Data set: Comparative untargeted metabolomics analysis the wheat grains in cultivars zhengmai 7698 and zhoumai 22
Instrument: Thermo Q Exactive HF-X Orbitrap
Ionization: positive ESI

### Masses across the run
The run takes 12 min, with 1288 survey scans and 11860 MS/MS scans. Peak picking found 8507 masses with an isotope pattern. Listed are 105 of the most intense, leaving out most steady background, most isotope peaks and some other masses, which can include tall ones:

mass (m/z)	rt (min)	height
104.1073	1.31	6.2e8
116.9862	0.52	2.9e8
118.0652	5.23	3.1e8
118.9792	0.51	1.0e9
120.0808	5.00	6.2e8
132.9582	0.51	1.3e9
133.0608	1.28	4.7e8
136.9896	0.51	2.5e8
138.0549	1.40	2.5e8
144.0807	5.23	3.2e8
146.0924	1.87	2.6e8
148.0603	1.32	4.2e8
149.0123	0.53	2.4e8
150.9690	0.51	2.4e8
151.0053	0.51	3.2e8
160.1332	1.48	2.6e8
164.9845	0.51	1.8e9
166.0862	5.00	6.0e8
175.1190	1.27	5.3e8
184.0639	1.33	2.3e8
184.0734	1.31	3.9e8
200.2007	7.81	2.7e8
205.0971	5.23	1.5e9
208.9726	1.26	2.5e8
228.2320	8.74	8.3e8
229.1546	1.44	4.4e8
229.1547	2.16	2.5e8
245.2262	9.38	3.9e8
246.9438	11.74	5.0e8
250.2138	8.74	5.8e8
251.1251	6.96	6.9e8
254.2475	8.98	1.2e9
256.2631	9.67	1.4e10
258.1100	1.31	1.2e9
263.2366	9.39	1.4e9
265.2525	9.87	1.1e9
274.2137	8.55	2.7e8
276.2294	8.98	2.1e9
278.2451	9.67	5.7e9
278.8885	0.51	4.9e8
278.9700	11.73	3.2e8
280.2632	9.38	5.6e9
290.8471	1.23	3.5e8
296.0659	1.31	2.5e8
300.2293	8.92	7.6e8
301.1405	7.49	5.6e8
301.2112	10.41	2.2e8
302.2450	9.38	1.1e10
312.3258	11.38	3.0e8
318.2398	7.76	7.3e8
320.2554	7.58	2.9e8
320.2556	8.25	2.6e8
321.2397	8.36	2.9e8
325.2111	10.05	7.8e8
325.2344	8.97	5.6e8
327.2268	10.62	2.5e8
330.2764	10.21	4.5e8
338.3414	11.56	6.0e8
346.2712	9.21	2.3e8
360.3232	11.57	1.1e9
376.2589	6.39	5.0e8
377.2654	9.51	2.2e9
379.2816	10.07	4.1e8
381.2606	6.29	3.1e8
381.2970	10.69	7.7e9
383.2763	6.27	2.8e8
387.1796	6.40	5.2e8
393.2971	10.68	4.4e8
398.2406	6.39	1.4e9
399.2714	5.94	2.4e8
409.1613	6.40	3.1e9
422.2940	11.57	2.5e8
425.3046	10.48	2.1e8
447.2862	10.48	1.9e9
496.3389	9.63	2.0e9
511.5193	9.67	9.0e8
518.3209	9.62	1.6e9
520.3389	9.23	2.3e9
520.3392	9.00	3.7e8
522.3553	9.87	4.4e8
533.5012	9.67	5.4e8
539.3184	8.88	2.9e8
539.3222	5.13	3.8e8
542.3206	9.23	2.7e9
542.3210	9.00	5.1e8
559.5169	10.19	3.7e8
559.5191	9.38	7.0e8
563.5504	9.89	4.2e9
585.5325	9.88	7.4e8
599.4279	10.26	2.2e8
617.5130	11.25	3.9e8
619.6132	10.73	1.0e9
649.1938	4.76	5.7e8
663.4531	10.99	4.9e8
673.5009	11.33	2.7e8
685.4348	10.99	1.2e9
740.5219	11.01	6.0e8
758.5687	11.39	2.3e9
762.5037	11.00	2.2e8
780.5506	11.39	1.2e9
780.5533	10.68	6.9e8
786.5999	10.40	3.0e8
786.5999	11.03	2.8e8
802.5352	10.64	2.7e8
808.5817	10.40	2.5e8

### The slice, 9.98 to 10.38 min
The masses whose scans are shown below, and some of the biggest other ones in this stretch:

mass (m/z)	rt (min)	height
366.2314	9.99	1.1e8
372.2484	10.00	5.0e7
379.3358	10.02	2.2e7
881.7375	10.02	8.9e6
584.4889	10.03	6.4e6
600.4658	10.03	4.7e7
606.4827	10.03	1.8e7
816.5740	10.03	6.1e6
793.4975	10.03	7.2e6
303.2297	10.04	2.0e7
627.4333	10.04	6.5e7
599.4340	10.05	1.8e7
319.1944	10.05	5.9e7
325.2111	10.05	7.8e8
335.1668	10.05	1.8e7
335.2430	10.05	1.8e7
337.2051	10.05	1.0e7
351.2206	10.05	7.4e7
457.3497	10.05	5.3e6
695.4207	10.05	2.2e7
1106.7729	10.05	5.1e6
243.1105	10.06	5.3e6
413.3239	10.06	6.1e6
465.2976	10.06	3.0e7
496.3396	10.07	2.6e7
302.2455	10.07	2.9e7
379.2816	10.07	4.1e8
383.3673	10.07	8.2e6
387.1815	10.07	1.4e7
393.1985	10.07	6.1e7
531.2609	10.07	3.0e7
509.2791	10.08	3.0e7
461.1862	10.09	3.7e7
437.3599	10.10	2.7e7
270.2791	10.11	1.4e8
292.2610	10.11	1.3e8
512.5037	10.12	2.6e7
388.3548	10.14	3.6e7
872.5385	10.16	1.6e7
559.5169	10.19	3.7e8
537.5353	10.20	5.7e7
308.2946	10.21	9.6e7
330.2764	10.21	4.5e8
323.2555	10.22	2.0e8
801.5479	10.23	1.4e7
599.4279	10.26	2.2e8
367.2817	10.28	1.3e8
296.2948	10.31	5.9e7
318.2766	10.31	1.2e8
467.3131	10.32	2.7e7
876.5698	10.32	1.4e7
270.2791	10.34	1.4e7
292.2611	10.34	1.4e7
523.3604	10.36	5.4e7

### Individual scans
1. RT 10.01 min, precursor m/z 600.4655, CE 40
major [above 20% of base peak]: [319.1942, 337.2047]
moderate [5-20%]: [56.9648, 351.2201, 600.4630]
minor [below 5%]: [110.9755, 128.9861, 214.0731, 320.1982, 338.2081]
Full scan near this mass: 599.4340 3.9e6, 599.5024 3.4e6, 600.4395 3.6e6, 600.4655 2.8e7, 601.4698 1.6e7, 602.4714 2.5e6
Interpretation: Tentative formulas, best first: C34H66NO5S+ 0.12. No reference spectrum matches.

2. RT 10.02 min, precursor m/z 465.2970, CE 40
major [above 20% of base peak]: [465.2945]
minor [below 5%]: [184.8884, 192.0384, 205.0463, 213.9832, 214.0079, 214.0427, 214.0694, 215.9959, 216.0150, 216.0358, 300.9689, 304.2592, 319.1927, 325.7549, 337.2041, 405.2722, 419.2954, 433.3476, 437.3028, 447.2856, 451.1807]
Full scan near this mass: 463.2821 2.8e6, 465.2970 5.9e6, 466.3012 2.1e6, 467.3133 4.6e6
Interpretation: Neutral losses: CO to 437.3028. Formula: undetermined. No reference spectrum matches.

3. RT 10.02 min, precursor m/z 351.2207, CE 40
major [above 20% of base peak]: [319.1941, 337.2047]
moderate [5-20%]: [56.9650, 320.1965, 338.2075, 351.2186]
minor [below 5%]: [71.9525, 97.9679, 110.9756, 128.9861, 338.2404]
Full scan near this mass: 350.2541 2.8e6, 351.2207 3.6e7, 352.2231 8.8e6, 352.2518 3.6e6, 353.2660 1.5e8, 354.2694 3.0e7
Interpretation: Tentative formulas, best first: C17H35O5S+ 0.37. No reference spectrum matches.

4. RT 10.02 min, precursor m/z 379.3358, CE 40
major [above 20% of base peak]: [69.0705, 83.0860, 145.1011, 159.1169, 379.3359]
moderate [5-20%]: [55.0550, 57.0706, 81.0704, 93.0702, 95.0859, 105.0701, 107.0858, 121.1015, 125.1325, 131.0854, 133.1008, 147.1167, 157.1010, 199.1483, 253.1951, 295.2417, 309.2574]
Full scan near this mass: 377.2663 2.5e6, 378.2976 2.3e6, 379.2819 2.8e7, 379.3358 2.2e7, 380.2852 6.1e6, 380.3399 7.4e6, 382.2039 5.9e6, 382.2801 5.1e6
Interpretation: Composition C28H43+; not identified further. Class: Steroids and steroid derivatives.
Peak formulas, by exact mass: 379.3359 = precursor; 309.2574 = C23H33+; 295.2417 = C22H31+; 253.1951 = C19H25+; 199.1483 = C15H19+; 159.1169 = C12H15+; 157.1010 = C12H13+; 147.1167 = C11H15+; 145.1011 = C11H13+; 133.1008 = C10H13+; 131.0854 = C10H11+; 125.1325 = C9H17+; 121.1015 = C9H13+; 107.0858 = C8H11+; 105.0701 = C8H9+; 95.0859 = C7H11+; 93.0702 = C7H9+; 83.0860 = C6H11+; 81.0704 = C6H9+; 69.0705 = C5H9+; 57.0706 = C4H9+; 55.0550 = C4H7+
Possible structures (probability): 0.26 Ergosterol, CC(C)C(C)C=CC(C)C1CCC2C3=CC=C4CC(O)CCC4(C)C3CCC21C as [M+H-H2O]+; 0.08 CC(C)C(C)C=CC(C)C1CCC2C3C(O)C=C4CC(O)CCC4(C)C3CCC12C as [M+H-2H2O]+; 0.04 CC1=C(C=CC2=CCCC3(C)C2CCC3C(C)C=CC(C)C(C)C)CC(O)CC1 as [M+H-H2O]+; 0.03 ergosta-7,22-diene-3beta,6beta-diol, CC(C)C(C)C=CC(C)C1CCC2C3=CC(O)C4CC(O)CCC4(C)C3CCC21C as [M+H-2H2O]+; 0.59 something else

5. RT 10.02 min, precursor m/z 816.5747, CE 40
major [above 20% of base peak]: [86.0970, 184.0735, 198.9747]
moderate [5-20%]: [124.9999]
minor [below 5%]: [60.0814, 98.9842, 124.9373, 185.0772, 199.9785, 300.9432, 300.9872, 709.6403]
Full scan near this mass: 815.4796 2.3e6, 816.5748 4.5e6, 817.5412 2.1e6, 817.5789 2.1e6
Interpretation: Tentative composition C44H83NO10P+. Class: Glycerophospholipids.
Peak formulas, by exact mass: 184.0735 = C5H15NO4P+; 124.9999 = C2H6O4P+; 86.0970 = C5H12N+

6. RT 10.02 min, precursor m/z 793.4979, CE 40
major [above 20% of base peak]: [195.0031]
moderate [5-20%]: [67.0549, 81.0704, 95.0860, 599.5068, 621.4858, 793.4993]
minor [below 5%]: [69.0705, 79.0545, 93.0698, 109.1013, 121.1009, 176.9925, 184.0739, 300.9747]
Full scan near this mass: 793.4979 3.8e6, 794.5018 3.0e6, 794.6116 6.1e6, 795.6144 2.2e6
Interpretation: Ion C42H75NaO10P+, likely [M+Na]+ of C42H75O10P; structure open. Class: Glycerophospholipids.
Peak formulas, by exact mass: 793.4993 = precursor; 599.5068 = C39H67O4+; 195.0031 = C3H9NaO6P+; 95.0860 = C7H11+; 93.0698 = C7H9+; 81.0704 = C6H9+; 79.0545 = C6H7+; 67.0549 = C5H7+

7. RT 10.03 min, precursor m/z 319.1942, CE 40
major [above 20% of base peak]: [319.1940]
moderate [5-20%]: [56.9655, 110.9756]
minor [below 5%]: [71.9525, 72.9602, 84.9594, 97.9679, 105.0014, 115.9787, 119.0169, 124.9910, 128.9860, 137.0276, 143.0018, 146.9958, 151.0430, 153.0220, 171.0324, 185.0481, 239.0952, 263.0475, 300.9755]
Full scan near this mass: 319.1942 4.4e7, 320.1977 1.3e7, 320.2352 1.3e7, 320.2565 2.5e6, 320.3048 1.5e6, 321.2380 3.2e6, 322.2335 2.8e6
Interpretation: Reads as calcium adduct ion (CaC18H31O2+).

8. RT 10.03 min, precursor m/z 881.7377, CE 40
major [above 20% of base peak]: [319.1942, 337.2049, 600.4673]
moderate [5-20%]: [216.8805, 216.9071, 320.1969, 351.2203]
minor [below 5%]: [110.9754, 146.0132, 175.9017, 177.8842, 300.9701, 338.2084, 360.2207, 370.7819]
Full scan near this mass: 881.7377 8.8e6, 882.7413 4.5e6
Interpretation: Tentative composition C55H100NaO6+. The selected precursor is its M+2 isotope peak.

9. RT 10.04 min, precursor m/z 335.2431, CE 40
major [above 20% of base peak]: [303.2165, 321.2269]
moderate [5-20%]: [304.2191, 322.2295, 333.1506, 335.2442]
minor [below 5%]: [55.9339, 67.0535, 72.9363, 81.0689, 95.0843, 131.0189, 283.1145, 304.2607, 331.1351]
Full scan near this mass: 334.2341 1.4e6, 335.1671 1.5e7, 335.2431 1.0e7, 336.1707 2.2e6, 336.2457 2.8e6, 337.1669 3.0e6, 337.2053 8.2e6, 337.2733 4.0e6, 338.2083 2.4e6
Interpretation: Tentative formulas, best first: C17H35O6+ 0.35. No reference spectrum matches. The spectrum may be mixed.

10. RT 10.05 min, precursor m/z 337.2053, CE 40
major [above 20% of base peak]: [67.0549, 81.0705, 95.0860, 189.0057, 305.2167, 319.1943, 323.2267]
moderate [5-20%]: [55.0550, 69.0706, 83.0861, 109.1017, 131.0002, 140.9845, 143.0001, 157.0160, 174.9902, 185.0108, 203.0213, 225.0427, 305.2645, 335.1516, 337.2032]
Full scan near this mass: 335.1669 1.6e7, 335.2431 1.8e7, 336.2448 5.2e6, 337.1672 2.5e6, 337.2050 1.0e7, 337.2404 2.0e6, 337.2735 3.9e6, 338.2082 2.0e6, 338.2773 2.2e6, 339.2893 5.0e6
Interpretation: Reads as calcium adduct ion (CaC15H36NO2Cl+).

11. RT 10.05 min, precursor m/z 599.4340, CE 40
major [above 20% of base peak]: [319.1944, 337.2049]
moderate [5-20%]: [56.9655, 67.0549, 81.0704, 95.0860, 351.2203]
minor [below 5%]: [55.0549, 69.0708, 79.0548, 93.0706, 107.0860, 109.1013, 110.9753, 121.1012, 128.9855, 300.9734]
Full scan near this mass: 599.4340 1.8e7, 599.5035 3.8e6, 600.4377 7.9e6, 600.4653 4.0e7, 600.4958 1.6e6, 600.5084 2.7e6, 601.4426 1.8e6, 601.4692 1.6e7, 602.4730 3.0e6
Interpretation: Small ions: 95.0860 C7H11+, 81.0704 C6H9+, 67.0549 C5H7+. Tentative formulas, best first: C34H63O6S+ 0.11. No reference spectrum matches.

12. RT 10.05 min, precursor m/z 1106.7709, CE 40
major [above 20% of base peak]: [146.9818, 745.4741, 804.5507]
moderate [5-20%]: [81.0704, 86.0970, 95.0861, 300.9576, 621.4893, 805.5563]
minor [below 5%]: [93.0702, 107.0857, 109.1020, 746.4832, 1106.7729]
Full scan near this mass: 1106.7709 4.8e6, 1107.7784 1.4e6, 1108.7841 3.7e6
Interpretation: Small ions: 95.0861 C7H11+, 86.0970 C5H12N+, 81.0704 C6H9+. Formula: undetermined. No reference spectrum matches.

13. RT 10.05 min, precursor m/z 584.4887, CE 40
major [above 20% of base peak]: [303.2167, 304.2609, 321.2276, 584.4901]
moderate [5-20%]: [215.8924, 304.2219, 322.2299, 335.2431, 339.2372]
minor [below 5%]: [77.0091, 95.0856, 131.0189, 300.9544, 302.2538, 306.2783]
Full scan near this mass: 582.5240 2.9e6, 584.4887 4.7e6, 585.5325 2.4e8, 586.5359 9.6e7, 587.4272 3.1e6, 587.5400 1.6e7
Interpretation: Tentative formulas, best first: C34H66NO6+ 0.80. Assuming C34H66NO6+: fragments: 335.2431 C17H35O6+, 321.2276 C16H33O6+, 303.2167 C16H31O5+. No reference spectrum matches.

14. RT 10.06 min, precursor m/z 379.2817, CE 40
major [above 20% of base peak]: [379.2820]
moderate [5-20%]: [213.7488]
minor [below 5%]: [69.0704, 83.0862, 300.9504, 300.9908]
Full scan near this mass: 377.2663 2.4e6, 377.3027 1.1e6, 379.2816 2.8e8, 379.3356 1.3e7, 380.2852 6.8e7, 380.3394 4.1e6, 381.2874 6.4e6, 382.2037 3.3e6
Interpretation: Composition C21H40NaO4+; not identified further. Another ion of the same compound would help confirm this.

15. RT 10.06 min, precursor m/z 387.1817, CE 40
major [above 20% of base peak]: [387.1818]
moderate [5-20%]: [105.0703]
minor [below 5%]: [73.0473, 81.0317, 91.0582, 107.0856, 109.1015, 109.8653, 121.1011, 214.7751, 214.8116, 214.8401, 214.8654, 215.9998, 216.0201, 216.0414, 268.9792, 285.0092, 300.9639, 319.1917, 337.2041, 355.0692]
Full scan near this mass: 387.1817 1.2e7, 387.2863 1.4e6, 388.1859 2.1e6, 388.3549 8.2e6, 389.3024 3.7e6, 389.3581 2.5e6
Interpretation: Reads as siloxane background ion. This scan alone may not settle the call.

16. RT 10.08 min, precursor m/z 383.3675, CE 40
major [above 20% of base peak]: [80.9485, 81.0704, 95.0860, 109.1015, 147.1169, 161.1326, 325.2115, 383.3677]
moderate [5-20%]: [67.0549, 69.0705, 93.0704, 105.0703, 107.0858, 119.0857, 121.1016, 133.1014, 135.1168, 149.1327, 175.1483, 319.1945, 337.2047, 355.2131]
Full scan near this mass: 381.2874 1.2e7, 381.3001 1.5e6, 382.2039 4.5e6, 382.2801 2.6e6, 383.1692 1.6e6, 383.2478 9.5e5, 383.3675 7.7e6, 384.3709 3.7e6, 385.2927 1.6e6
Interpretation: Composition C28H47+; not identified further. Class: Steroids and steroid derivatives.
Peak formulas, by exact mass: 383.3677 = precursor; 175.1483 = C13H19+; 161.1326 = C12H17+; 149.1327 = C11H17+; 147.1169 = C11H15+; 135.1168 = C10H15+; 133.1014 = C10H13+; 121.1016 = C9H13+; 119.0857 = C9H11+; 109.1015 = C8H13+; 107.0858 = C8H11+; 105.0703 = C8H9+; 95.0860 = C7H11+; 93.0704 = C7H9+; 81.0704 = C6H9+; 69.0705 = C5H9+; 67.0549 = C5H7+
Possible structures (probability): 0.09 Campesterol, CC(C)C(C)CCC(C)C1CCC2C3CC=C4CC(O)CCC4(C)C3CCC12C as [M+H-H2O]+; 0.03 6alpha-hydroxycampestanol, CC(C)C(C)CCC(C)C1CCC2C3CC(O)C4CC(O)CCC4(C)C3CCC12C as [M+H-2H2O]+; 0.88 something else

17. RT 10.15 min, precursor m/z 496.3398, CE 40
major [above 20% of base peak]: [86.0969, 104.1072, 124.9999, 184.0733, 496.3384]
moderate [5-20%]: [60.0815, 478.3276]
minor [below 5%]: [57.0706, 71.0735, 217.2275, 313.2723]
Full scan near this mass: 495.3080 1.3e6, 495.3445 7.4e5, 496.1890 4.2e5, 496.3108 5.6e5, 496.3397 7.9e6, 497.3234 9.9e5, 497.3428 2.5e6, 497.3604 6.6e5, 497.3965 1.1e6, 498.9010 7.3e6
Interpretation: Level 3: LPC 16:0 | C24H50NO7P | [M+H]+.
Peak formulas, by exact mass: 496.3384 = precursor; 184.0733 = C5H15NO4P+; 124.9999 = C2H6O4P+; 104.1072 = C5H14NO+; 86.0969 = C5H12N+; 60.0815 = C3H10N+

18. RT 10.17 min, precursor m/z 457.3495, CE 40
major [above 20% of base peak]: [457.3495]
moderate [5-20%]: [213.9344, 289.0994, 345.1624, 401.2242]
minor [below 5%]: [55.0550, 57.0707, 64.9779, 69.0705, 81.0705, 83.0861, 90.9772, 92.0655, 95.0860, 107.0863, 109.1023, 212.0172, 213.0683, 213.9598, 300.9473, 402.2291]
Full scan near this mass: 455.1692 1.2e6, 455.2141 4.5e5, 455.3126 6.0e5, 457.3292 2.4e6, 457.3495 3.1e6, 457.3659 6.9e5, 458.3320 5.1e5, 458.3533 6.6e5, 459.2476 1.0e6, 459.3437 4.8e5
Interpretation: Small ions: 107.0863 C8H11+, 95.0860 C7H11+, 83.0861 C6H11+, 81.0705 C6H9+, 69.0705 C5H9+, 57.0707 C4H9+, 55.0550 C4H7+. Formula: undetermined. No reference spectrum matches.

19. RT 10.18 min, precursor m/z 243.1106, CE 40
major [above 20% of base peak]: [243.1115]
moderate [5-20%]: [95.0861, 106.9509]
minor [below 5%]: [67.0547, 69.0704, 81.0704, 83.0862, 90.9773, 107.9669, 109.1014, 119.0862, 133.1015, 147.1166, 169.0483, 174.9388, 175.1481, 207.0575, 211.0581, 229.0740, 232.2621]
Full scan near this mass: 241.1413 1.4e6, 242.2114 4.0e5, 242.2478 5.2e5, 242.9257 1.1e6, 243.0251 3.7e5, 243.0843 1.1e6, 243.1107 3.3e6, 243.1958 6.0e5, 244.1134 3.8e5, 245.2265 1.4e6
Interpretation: Small ions: 147.1166 C11H15+, 133.1015 C10H13+, 119.0862 C9H11+, 109.1014 C8H13+, 95.0861 C7H11+, 83.0862 C6H11+, 81.0704 C6H9+, 69.0704 C5H9+, 67.0547 C5H7+. Formula: undetermined. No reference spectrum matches.

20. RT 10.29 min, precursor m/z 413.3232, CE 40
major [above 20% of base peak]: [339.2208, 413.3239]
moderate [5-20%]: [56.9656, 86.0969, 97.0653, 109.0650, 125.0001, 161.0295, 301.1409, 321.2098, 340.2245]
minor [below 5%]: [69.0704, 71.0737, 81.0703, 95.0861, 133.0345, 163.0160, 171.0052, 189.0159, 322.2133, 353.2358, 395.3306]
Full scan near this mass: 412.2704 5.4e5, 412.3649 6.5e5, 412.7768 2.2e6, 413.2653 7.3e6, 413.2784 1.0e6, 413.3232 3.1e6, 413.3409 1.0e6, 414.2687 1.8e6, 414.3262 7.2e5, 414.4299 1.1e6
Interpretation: Small ions: 109.0650 C7H9O+, 97.0653 C6H9O+, 95.0861 C7H11+, 86.0969 C5H12N+, 81.0703 C6H9+, 69.0704 C5H9+. Formula: undetermined. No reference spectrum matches. The spectrum may be mixed.

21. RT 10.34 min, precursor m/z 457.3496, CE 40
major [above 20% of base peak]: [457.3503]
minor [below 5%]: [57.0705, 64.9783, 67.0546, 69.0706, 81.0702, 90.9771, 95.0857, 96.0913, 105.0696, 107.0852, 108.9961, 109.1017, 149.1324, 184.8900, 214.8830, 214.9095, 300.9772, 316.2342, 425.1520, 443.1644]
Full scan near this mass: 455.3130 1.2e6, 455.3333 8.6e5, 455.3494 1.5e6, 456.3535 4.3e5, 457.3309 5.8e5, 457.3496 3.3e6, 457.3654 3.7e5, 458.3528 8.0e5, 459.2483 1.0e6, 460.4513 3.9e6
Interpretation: Small ions: 149.1324 C11H17+, 109.1017 C8H13+, 107.0852 C8H11+, 105.0696 C8H9+, 95.0857 C7H11+, 81.0702 C6H9+, 69.0706 C5H9+, 67.0546 C5H7+, 57.0705 C4H9+. Formula: undetermined. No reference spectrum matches.

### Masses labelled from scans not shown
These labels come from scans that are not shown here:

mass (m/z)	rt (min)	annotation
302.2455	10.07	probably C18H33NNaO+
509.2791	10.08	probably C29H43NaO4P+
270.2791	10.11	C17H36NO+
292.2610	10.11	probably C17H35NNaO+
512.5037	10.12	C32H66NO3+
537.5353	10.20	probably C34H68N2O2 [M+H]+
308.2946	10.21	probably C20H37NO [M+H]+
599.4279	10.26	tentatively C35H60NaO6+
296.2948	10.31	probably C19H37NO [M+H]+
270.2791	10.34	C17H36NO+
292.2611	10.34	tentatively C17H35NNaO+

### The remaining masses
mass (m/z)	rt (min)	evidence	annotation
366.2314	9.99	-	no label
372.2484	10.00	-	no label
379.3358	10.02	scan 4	C28H43+
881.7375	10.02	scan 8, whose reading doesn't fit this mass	no label
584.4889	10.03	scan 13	no label
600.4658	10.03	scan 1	no label
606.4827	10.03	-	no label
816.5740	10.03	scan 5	tentatively C44H83NO10P+
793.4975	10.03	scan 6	probably C42H75O10P [M+Na]+
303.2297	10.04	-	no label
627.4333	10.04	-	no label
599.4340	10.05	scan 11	no label
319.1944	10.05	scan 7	probably a calcium adduct ion
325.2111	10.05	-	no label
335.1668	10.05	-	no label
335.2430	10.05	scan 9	no label
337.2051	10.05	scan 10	probably a calcium adduct ion
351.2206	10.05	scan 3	no label
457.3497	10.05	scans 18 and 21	no label
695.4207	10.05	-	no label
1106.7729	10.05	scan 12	no label
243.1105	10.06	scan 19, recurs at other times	no label (perhaps background, or a peak's tail)
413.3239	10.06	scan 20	no label
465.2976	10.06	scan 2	no label
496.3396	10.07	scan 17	LPC 16:0, C24H50NO7P [M+H]+
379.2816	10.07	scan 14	probably C21H40NaO4+
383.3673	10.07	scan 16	C28H47+
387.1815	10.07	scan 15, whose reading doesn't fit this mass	no label
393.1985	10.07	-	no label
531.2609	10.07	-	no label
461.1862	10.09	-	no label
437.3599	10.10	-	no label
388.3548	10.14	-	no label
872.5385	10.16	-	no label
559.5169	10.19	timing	probably [M+Na]+ of the molecule that gives 537.5353 (C34H68N2O2)
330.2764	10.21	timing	probably [M+Na]+ of the molecule that gives 308.2946 (C20H37NO)
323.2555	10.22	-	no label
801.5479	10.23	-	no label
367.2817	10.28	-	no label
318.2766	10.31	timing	probably [M+Na]+ of the molecule that gives 296.2948 (C19H37NO)
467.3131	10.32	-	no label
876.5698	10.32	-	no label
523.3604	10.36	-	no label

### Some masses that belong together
- At 10.20 min, 2 masses probably come from one molecule, C34H68N2O2: 537.5353 [M+H]+ and 559.5169 [M+Na]+.
- At 10.21 min, 2 masses probably come from one molecule, C20H37NO: 308.2946 [M+H]+ and 330.2764 [M+Na]+.
- At 10.31 min, 2 masses probably come from one molecule, C19H37NO: 296.2948 [M+H]+ and 318.2766 [M+Na]+.